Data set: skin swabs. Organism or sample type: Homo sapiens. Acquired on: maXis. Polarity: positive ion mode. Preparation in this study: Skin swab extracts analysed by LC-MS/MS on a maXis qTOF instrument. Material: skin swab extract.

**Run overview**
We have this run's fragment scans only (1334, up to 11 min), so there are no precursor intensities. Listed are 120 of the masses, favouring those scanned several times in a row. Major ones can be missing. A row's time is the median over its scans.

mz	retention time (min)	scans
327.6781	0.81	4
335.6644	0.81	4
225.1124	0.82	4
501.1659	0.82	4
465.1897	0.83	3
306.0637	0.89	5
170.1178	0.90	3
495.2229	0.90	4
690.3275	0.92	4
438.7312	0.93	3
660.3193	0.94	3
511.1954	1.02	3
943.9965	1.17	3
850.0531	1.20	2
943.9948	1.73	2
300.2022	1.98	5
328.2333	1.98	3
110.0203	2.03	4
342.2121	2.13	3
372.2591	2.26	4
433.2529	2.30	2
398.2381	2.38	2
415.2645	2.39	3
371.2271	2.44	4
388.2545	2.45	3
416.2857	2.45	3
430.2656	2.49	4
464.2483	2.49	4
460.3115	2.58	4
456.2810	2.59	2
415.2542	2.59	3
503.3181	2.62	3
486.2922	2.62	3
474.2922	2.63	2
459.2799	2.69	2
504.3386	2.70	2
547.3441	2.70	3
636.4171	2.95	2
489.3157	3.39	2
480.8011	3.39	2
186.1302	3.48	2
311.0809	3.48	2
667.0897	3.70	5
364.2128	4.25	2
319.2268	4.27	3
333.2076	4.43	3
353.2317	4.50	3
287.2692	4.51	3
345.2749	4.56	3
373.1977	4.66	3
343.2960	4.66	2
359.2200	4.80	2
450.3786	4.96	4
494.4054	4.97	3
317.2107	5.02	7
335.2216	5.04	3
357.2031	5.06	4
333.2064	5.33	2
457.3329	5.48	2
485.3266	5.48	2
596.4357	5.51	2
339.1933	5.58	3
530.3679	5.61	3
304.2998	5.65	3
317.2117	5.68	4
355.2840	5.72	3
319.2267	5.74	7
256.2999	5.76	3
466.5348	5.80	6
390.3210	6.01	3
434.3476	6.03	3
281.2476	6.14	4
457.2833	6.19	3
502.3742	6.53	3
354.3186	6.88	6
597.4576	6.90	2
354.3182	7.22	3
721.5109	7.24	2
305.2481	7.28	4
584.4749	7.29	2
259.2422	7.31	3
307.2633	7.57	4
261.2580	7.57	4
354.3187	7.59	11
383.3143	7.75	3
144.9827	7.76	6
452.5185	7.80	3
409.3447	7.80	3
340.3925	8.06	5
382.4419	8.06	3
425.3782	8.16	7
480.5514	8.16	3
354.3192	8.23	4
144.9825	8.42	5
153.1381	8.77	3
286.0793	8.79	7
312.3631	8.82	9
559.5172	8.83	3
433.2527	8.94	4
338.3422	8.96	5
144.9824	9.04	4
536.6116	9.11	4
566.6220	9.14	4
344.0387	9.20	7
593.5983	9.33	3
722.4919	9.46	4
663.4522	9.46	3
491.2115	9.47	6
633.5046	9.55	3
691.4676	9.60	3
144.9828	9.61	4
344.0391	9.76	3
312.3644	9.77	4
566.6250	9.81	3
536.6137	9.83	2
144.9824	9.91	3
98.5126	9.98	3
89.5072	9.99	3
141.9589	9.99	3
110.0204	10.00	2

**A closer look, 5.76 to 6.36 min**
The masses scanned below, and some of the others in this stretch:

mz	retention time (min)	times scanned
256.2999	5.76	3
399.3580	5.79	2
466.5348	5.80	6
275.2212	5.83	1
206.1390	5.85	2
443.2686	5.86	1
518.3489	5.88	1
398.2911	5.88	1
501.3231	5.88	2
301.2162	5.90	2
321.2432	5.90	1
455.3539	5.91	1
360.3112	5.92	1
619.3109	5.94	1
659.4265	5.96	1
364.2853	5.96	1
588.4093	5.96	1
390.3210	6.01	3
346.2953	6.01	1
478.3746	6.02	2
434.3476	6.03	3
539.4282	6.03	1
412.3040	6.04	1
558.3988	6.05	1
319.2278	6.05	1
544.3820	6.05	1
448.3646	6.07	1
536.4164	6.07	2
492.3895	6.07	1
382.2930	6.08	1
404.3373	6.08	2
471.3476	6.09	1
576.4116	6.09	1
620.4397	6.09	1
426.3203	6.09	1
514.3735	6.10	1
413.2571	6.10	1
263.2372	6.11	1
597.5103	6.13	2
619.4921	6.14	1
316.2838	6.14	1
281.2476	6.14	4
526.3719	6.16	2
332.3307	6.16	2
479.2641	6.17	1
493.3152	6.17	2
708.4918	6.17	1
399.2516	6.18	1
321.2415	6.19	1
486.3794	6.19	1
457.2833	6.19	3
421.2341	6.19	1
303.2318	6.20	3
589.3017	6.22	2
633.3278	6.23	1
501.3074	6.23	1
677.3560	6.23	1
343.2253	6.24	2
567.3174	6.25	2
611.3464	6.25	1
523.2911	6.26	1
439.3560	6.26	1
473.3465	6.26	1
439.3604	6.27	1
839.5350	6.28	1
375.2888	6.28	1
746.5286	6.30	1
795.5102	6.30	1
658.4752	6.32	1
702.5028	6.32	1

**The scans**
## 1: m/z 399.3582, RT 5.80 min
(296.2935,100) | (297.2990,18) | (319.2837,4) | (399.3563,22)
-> [M+H]+ of C23H46N2O3; probably pendecamaine, CCCCCCCCCCCCCCCC(=O)NCCC[N+](C)(C)CC(=O)[O-] or a near isomer.
Annotated peaks:
m/z 399.3563 C23H47N2O3+ (precursor)
m/z 296.2935 C19H38NO+

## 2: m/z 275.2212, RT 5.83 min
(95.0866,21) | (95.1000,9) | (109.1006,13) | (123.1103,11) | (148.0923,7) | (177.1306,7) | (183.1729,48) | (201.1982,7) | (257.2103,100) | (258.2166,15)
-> Likely the lipid MG 12:0 (C15H30O4, [M+H]+).
Annotated peaks:
m/z 257.2103 C15H29O3+
m/z 183.1729 C12H23O+
m/z 109.1006 C8H13+
m/z 95.0866 C7H11+

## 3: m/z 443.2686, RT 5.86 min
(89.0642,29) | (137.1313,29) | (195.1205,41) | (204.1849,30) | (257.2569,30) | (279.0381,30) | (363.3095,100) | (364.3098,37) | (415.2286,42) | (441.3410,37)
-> Ion formula C20H43O8S+; adduct and structure open. A better scan would help confirm this.

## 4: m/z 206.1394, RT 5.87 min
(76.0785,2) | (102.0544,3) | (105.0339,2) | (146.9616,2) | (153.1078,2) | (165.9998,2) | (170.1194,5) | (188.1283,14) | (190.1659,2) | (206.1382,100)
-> Likely Dexpanthenol, CC(C)(CO)C(O)C(=O)NCCCO (C9H19NO4, [M+H]+). Likely class: Fatty Acyls. A better scan would help confirm this.
Annotated peaks:
m/z 206.1382 C9H20NO4+ (precursor)
m/z 188.1283 C9H18NO3+
m/z 105.0339 C7H5O+
m/z 102.0544 C4H8NO2+ (*C(=O)NCCCO)
Structure candidates for C9H19NO4 [M+H]+, most likely first:
Dexpanthenol, CC(C)(CO)C(O)C(=O)NCCCO, p=0.84
something else, p=0.16

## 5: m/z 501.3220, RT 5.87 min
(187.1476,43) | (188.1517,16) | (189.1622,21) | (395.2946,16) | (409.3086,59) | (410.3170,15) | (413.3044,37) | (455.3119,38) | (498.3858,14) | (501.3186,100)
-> C30H45O6+; most likely C30H44O6 as [M+H]+. No structure assigned.
Annotated peaks:
m/z 501.3186 C30H45O6+ (precursor)
m/z 455.3119 C29H43O4+
m/z 413.3044 C27H41O3+
m/z 409.3086 C28H41O2+
m/z 395.2946 C27H39O2+
m/z 189.1622 C14H21+
m/z 187.1476 C14H19+

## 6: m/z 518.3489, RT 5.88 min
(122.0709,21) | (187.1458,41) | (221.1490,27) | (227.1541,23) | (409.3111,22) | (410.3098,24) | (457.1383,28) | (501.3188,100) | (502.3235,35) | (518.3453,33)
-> Elutes with scan 5, and the two masses fit one molecule, C30H44O6, as [M+H]+ there and [M+NH4]+ here. The ion is then C30H48NO6+.

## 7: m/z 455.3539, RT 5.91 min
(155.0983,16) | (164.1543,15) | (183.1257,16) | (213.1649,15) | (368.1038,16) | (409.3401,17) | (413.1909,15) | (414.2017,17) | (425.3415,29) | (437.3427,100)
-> Best ion formula, uncertain: C30H47O3+. Some main peaks are unassigned, so the spectrum may be mixed.

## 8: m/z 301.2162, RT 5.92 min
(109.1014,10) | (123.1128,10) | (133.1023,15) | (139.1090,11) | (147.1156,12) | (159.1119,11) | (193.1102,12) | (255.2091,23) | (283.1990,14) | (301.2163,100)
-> Ion formula C20H29O2+; adduct and structure open.

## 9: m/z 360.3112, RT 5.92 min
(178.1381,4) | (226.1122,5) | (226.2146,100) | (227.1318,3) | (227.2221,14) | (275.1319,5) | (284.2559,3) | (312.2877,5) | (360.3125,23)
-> Best ion formula, uncertain: C20H42NO4+.
Annotated peaks:
m/z 360.3125 C20H42NO4+ (precursor)
m/z 312.2877 C19H38NO2+
m/z 226.2146 C14H28NO+

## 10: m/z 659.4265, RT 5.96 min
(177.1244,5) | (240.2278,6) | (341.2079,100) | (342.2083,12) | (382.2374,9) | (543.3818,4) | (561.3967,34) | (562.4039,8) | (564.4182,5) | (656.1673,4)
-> Best ion formula, uncertain: C40H60NaO6+. This ion alone may not settle the call.
Annotated peaks:
m/z 177.1244 C10H18NaO+

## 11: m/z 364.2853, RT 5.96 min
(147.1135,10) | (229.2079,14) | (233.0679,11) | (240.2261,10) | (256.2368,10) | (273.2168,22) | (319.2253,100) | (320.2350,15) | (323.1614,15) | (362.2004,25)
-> Losses from the precursor: C2H7N to 319.2253. Tentative formulas, best first: C22H38NO3+ 0.25.

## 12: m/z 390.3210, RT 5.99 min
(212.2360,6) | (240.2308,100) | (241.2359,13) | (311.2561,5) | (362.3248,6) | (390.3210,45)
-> C21H44NO5+; most likely C21H43NO5 as [M+H]+. No structure assigned.
Annotated peaks:
m/z 390.3210 C21H44NO5+ (precursor)
m/z 362.3248 C20H44NO4+
m/z 311.2561 C19H35O3+
m/z 240.2308 C15H30NO+
m/z 212.2360 C14H30N+
Structure candidates for C21H43NO5 [M+H]+, most likely first:
CCCCCCCCCCCCN(C=O)CCOCCOCCOCCO (in silico), p=0.23
something else, p=0.77

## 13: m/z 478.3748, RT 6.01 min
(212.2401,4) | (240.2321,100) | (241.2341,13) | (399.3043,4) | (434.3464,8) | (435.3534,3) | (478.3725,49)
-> Best ion formula, uncertain: C25H52NO7+.
Annotated peaks:
m/z 478.3725 C25H52NO7+ (precursor)
m/z 434.3464 C23H48NO6+
m/z 240.2321 C15H30NO+
Structure candidates for C25H51NO7 [M+H]+, most likely first:
CCCCCCCCCCCCN(C=O)CCOCCOCCOCCOCCOCCO (in silico), p=0.20
something else, p=0.80

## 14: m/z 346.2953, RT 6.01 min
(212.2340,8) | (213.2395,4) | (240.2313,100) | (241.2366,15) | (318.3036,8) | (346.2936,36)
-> C19H40NO4+; most likely C19H39NO4 as [M+H]+. No structure assigned.
Annotated peaks:
m/z 346.2936 C19H40NO4+ (precursor)
m/z 318.3036 C18H40NO3+
m/z 240.2313 C15H30NO+
Structure candidates for C19H39NO4 [M+H]+, most likely first:
CCCCCCCCCCCCN(C=O)CCOCCOCCO (in silico), p=0.15
something else, p=0.85

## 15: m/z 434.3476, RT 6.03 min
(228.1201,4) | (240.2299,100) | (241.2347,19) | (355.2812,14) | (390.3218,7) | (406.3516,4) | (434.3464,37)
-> C23H48NO6+; most likely C23H47NO6 as [M+H]+. No structure assigned.
Annotated peaks:
m/z 434.3464 C23H48NO6+ (precursor)
m/z 406.3516 C22H48NO5+
m/z 390.3218 C21H44NO5+
m/z 355.2812 C21H39O4+
m/z 240.2299 C15H30NO+
Structure candidates for C23H47NO6 [M+H]+, most likely first:
CCCCCCCCCCCCN(C=O)CCOCCOCCOCCOCCO (in silico), p=0.23
something else, p=0.77

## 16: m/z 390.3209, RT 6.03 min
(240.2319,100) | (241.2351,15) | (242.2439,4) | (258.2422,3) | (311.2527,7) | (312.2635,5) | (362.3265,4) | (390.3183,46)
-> Tentative formulas, best first: C21H44NO5+ 0.23.

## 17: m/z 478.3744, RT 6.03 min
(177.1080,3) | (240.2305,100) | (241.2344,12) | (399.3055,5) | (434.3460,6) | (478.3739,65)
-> Best ion formula, uncertain: C25H52NO7+.
Annotated peaks:
m/z 478.3739 C25H52NO7+ (precursor)
m/z 434.3460 C23H48NO6+
m/z 399.3055 C23H43O5+
m/z 240.2305 C15H30NO+
Structure candidates for C25H51NO7 [M+H]+, most likely first:
CCCCCCCCCCCCN(C=O)CCOCCOCCOCCOCCOCCO (in silico), p=0.20
something else, p=0.80

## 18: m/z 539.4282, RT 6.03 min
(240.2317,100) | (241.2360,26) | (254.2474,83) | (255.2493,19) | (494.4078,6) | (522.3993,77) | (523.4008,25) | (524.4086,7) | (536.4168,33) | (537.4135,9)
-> Losses from the precursor: NH3 to 522.3993.

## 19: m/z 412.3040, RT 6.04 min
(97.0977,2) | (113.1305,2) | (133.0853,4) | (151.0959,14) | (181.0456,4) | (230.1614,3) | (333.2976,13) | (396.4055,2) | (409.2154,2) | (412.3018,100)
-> Appears at about the same time as scan 12, and together they fit one molecule, C21H43NO5, as [M+H]+ there and [M+Na]+ here. That would make the ion C21H43NNaO5+.
Annotated peaks:
m/z 412.3018 C21H43NNaO5+ (precursor)
m/z 333.2976 C19H41O4+
m/z 151.0959 C6H15O4+
m/z 113.1305 C8H17+

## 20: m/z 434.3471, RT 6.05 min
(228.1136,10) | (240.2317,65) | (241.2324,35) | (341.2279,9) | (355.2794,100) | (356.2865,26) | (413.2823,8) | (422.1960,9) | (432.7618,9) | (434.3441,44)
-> Best ion formula, uncertain: C23H48NO6+. A better scan would help confirm this. Some main peaks are unassigned, so the spectrum may be mixed.

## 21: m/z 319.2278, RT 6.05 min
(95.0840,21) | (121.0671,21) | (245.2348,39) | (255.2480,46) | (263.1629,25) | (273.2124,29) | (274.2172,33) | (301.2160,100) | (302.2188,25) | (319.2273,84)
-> Best ion formula, uncertain: C20H31O3+. Some main peaks are unassigned, so the spectrum may be mixed.

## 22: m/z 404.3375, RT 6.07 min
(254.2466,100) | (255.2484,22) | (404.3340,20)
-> C22H46NO5+; most likely C22H45NO5 as [M+H]+. No structure assigned.
Annotated peaks:
m/z 404.3340 C22H46NO5+ (precursor)
m/z 254.2466 C16H32NO+
Structure candidates for C22H45NO5 [M+H]+, most likely first:
CCCCCCCCCCCCN(CCOCCOCCOCCO)C(C)=O (in silico), p=0.16
something else, p=0.84

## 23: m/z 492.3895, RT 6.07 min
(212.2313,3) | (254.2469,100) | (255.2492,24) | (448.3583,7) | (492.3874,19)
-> Best ion formula, uncertain: C26H54NO7+.
Annotated peaks:
m/z 492.3874 C26H54NO7+ (precursor)
m/z 448.3583 C24H50NO6+
m/z 254.2469 C16H32NO+

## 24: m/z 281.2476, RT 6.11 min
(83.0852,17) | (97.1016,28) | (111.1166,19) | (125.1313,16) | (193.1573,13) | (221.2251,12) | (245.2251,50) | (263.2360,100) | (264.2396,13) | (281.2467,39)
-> Ion formula C18H33O2+; adduct and structure open.
Annotated peaks:
m/z 281.2467 C18H33O2+ (precursor)
m/z 263.2360 C18H31O+
m/z 245.2251 C18H29+
m/z 221.2251 C16H29+
m/z 193.1573 C13H21O+
m/z 125.1313 C9H17+
m/z 111.1166 C8H15+
m/z 97.1016 C7H13+
m/z 83.0852 C6H11+

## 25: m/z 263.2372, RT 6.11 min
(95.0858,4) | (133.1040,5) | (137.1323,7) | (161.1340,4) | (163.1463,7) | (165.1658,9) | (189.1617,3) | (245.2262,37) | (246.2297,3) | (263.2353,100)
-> Ion formula C18H31O+; adduct and structure open.
Annotated peaks:
m/z 263.2353 C18H31O+ (precursor)
m/z 245.2262 C18H29+
m/z 189.1617 C14H21+
m/z 163.1463 C12H19+
m/z 161.1340 C12H17+
m/z 137.1323 C10H17+
m/z 95.0858 C7H11+

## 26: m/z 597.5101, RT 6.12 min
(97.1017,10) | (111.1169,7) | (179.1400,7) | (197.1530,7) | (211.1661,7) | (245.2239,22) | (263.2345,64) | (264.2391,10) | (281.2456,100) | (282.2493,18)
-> Ion formula C36H69O6+; adduct and structure open.
Annotated peaks:
m/z 281.2456 C18H33O2+
m/z 263.2345 C18H31O+
m/z 245.2239 C18H29+
m/z 197.1530 C12H21O2+
m/z 111.1169 C8H15+
m/z 97.1017 C7H13+

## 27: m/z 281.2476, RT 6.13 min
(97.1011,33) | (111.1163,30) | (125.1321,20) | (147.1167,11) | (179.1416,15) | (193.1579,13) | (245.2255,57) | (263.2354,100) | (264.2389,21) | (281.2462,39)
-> Ion formula C18H33O2+; adduct and structure open.
Annotated peaks:
m/z 281.2462 C18H33O2+ (precursor)
m/z 263.2354 C18H31O+
m/z 245.2255 C18H29+
m/z 193.1579 C13H21O+
m/z 179.1416 C12H19O+
m/z 147.1167 C11H15+
m/z 125.1321 C9H17+
m/z 111.1163 C8H15+
m/z 97.1011 C7H13+

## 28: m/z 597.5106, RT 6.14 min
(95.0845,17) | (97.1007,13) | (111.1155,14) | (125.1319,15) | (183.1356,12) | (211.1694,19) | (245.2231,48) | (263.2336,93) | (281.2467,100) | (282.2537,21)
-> Ion formula C36H69O6+; adduct and structure open.
Annotated peaks:
m/z 281.2467 C18H33O2+
m/z 263.2336 C18H31O+
m/z 245.2231 C18H29+
m/z 211.1694 C13H23O2+
m/z 183.1356 C11H19O2+
m/z 125.1319 C9H17+
m/z 111.1155 C8H15+
m/z 97.1007 C7H13+
m/z 95.0845 C7H11+

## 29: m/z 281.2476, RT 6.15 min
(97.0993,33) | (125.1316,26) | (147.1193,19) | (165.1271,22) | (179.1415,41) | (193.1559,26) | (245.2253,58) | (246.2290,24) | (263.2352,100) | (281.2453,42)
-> Ion formula C18H33O2+; adduct and structure open.
Annotated peaks:
m/z 281.2453 C18H33O2+ (precursor)
m/z 263.2352 C18H31O+
m/z 245.2253 C18H29+
m/z 179.1415 C12H19O+
m/z 165.1271 C11H17O+
m/z 125.1316 C9H17+
m/z 97.0993 C7H13+

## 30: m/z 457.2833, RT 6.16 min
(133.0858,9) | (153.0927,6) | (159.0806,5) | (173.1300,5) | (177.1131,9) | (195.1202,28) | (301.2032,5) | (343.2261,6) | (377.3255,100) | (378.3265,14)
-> [M+H]+ of C21H44O8S; a weak lead is CCCCCCCCCCCCCOCCOCCOCCOCCOS(=O)(=O)O or something close to it.
Annotated peaks:
m/z 377.3255 C21H45O5+
m/z 343.2261 C19H35O3S+
m/z 177.1131 C8H17O4+
m/z 159.0806 C11H11O+
m/z 133.0858 C6H13O3+

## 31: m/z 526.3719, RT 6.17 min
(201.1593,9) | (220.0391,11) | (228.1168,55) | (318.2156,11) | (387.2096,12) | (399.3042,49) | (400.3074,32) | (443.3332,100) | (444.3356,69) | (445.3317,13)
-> Tentative formulas, best first: C27H53NNaO7+ 0.08.

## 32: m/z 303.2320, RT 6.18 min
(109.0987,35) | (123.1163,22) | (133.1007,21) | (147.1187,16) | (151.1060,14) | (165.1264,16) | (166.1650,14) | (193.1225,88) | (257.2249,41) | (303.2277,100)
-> C20H31O2+; most likely C20H30O2 as [M+H]+. No structure assigned.
Annotated peaks:
m/z 257.2249 C19H29+
m/z 193.1225 C12H17O2+
m/z 165.1264 C11H17O+
m/z 133.1007 C10H13+
m/z 123.1163 C9H15+
Structure candidates for C20H30O2 [M+H]+, most likely first:
(5xi,9xi,13alpha)-Pimara-7,15-dien-18-oic acid, C=CC1(C)CCC2C(=CCC3C(C)(C(=O)O)CCCC23C)C1, p=0.34
something else, p=0.66

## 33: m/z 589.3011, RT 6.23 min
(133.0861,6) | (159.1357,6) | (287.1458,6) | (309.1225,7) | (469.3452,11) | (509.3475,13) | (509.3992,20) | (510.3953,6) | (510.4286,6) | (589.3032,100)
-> Losses from the precursor: SO3 to 509.3475.

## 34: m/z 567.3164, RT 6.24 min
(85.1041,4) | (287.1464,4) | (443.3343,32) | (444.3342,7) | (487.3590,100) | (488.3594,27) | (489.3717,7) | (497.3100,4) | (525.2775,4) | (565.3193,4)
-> [M+Na]+ of C25H52O10S; a weak lead is CCCCCCCCCCCCCOCCOCCOCCOCCOCCOCCOS(=O)(=O)O or something close to it.
Annotated peaks:
m/z 487.3590 C25H52NaO7+
m/z 443.3343 C23H48NaO6+

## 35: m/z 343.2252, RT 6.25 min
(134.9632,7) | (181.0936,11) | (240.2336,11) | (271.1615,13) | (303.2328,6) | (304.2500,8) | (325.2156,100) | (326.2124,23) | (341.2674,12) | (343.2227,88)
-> Ion formula C20H32NaO3+; adduct and structure open. This ion alone may not settle the call.
Annotated peaks:
m/z 343.2227 C20H32NaO3+ (precursor)
m/z 325.2156 C20H30NaO2+
m/z 303.2328 C20H31O2+

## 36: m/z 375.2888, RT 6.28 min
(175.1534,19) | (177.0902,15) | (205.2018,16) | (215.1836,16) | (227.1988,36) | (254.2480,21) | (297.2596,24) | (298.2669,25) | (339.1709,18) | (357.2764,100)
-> Ion formula C24H39O3+; adduct and structure open.
Annotated peaks:
m/z 357.2764 C24H37O2+
m/z 297.2596 C22H33+
m/z 227.1988 C14H27O2+
m/z 177.0902 C11H13O2+

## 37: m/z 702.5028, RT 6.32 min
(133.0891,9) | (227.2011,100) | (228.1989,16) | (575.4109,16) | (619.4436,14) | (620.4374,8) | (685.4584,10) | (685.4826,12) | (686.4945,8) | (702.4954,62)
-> [M+NH4]+ of C34H68O13; a weak lead is CCCCCCCCCCCC(=O)OCCOCCOCCOCCOCCOCCOCCOCCOCCOCCOCCO or something close to it. A better scan would help confirm this.
Annotated peaks:
m/z 702.4954 C34H72NO13+ (precursor)
m/z 620.4374 C32H62NO10+
m/z 619.4436 C33H63O10+
m/z 575.4109 C31H59O9+
m/z 227.2011 C14H27O2+

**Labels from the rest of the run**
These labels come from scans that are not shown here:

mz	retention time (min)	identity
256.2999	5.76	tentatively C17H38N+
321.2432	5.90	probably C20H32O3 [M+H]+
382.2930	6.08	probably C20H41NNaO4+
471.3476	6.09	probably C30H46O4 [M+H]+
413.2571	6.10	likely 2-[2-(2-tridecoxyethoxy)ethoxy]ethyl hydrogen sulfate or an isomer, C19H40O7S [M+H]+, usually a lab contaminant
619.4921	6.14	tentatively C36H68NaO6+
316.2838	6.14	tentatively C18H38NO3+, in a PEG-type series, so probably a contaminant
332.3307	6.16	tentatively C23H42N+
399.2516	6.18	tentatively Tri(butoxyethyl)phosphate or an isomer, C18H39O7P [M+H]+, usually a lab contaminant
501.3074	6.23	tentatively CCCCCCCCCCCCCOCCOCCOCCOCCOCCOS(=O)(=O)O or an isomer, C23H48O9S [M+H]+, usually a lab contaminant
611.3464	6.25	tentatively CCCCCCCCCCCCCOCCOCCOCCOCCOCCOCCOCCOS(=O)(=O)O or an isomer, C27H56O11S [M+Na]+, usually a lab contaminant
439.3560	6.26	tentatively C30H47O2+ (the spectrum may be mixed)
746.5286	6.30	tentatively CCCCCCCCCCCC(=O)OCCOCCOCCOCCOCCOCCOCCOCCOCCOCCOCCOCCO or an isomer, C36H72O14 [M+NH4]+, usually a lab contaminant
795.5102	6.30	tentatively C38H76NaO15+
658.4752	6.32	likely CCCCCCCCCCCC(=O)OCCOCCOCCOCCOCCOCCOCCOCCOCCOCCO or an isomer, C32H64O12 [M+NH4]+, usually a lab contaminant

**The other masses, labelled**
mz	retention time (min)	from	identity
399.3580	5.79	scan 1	likely pendecamaine or an isomer, C23H46N2O3 [M+H]+, usually a lab contaminant
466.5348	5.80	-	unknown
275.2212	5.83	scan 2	likely MG 12:0, C15H30O4 [M+H]+
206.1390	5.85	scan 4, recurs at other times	likely Dexpanthenol, C9H19NO4 [M+H]+ (perhaps background, or a peak's tail)
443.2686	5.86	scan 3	probably C20H43O8S+
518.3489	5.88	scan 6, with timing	probably [M+NH4]+ of the molecule that gives 501.3231 (C30H44O6)
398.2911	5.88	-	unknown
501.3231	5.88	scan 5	probably C30H44O6 [M+H]+
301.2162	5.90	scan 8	probably C20H29O2+
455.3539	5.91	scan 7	tentatively C30H47O3+ (the spectrum may be mixed)
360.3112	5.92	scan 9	tentatively C20H42NO4+, in a PEG-type series, so probably a contaminant
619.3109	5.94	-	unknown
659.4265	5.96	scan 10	tentatively C40H60NaO6+
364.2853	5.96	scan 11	unknown
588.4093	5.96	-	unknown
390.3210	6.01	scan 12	probably C21H43NO5 [M+H]+
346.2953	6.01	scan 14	probably C19H39NO4 [M+H]+
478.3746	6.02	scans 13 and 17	tentatively C25H52NO7+
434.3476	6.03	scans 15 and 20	probably C23H47NO6 [M+H]+
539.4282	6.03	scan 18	unknown
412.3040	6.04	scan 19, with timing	probably [M+Na]+ of the molecule that gives 390.3210 (C21H43NO5)
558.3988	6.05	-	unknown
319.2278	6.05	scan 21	tentatively C20H31O3+ (the spectrum may be mixed)
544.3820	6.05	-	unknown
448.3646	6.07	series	likely an ethoxylated polymer, in a series with steps of C2H4O
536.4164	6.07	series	likely an ethoxylated polymer, in a series with steps of C2H4O
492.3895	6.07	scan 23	tentatively C26H54NO7+, in a PEG-type series, so probably a contaminant
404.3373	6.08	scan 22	probably C22H45NO5 [M+H]+, in a PEG-type series, so probably a contaminant
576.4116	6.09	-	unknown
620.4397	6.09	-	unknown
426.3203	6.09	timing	probably [M+Na]+ of the molecule that gives 404.3373 (C22H45NO5), in a PEG-type series, so probably a contaminant
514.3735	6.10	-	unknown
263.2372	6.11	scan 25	C18H31O+
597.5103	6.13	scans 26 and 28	C36H69O6+
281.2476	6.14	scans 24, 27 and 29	C18H33O2+
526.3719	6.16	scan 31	unknown
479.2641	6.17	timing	probably [M+Na]+ of the molecule that gives 457.2833 (tentatively CCCCCCCCCCCCCOCCOCCOCCOCCOS(=O)(=O)O or an isomer), usually a lab contaminant
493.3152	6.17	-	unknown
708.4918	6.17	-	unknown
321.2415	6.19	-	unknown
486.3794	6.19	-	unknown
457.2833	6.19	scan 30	tentatively CCCCCCCCCCCCCOCCOCCOCCOCCOS(=O)(=O)O or an isomer, C21H44O8S [M+H]+, usually a lab contaminant
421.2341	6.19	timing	probably [M+Na]+ of the molecule that gives 399.2516 (tentatively Tri(butoxyethyl)phosphate or an isomer), usually a lab contaminant
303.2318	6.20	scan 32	probably C20H30O2 [M+H]+
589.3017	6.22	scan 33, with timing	probably [M+2Na-H]+ of the molecule that gives 567.3174 (tentatively CCCCCCCCCCCCCOCCOCCOCCOCCOCCOCCOS(=O)(=O)O or an isomer), usually a lab contaminant
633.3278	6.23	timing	probably [M+2Na-H]+ of the molecule that gives 611.3464 (C27H56O11S), usually a lab contaminant
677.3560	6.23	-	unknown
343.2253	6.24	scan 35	probably C20H32NaO3+
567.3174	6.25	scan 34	tentatively CCCCCCCCCCCCCOCCOCCOCCOCCOCCOCCOS(=O)(=O)O or an isomer, C25H52O10S [M+Na]+, usually a lab contaminant
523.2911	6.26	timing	probably [M+Na]+ of the molecule that gives 501.3074 (tentatively CCCCCCCCCCCCCOCCOCCOCCOCCOCCOS(=O)(=O)O or an isomer), usually a lab contaminant
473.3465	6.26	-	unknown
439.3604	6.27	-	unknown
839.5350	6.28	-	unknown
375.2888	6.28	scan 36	C24H39O3+
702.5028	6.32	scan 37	tentatively CCCCCCCCCCCC(=O)OCCOCCOCCOCCOCCOCCOCCOCCOCCOCCOCCO or an isomer, C34H68O13 [M+NH4]+, usually a lab contaminant

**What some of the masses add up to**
- At 5.88 min, 2 masses probably come from one molecule, C30H44O6: 501.3231 [M+H]+ and 518.3489 [M+NH4]+.
- At 6.01 min, 2 masses probably come from one molecule, C21H43NO5: 390.3210 [M+H]+ and 412.3040 [M+Na]+.
- At 6.08 min, 2 masses probably come from one molecule, C22H45NO5, in a PEG-type series, so probably a contaminant: 404.3373 [M+H]+ and 426.3203 [M+Na]+.
- At 6.18 min, 2 masses probably come from one molecule, tentatively Tri(butoxyethyl)phosphate or an isomer (C18H39O7P), usually a lab contaminant: 399.2516 [M+H]+ and 421.2341 [M+Na]+.
- At 6.19 min, 2 masses probably come from one molecule, tentatively CCCCCCCCCCCCCOCCOCCOCCOCCOS(=O)(=O)O or an isomer (C21H44O8S), usually a lab contaminant: 457.2833 [M+H]+ and 479.2641 [M+Na]+.
- At 6.23 min, 2 masses probably come from one molecule, tentatively CCCCCCCCCCCCCOCCOCCOCCOCCOCCOS(=O)(=O)O or an isomer (C23H48O9S), usually a lab contaminant: 501.3074 [M+H]+ and 523.2911 [M+Na]+.
- At 6.25 min, 2 masses probably come from one molecule, tentatively CCCCCCCCCCCCCOCCOCCOCCOCCOCCOCCOS(=O)(=O)O or an isomer (C25H52O10S), usually a lab contaminant: 567.3174 [M+Na]+ and 589.3017 [M+2Na-H]+.
- At 6.25 min, 2 masses probably come from one molecule, tentatively CCCCCCCCCCCCCOCCOCCOCCOCCOCCOCCOCCOS(=O)(=O)O or an isomer (C27H56O11S), usually a lab contaminant: 611.3464 [M+Na]+ and 633.3278 [M+2Na-H]+.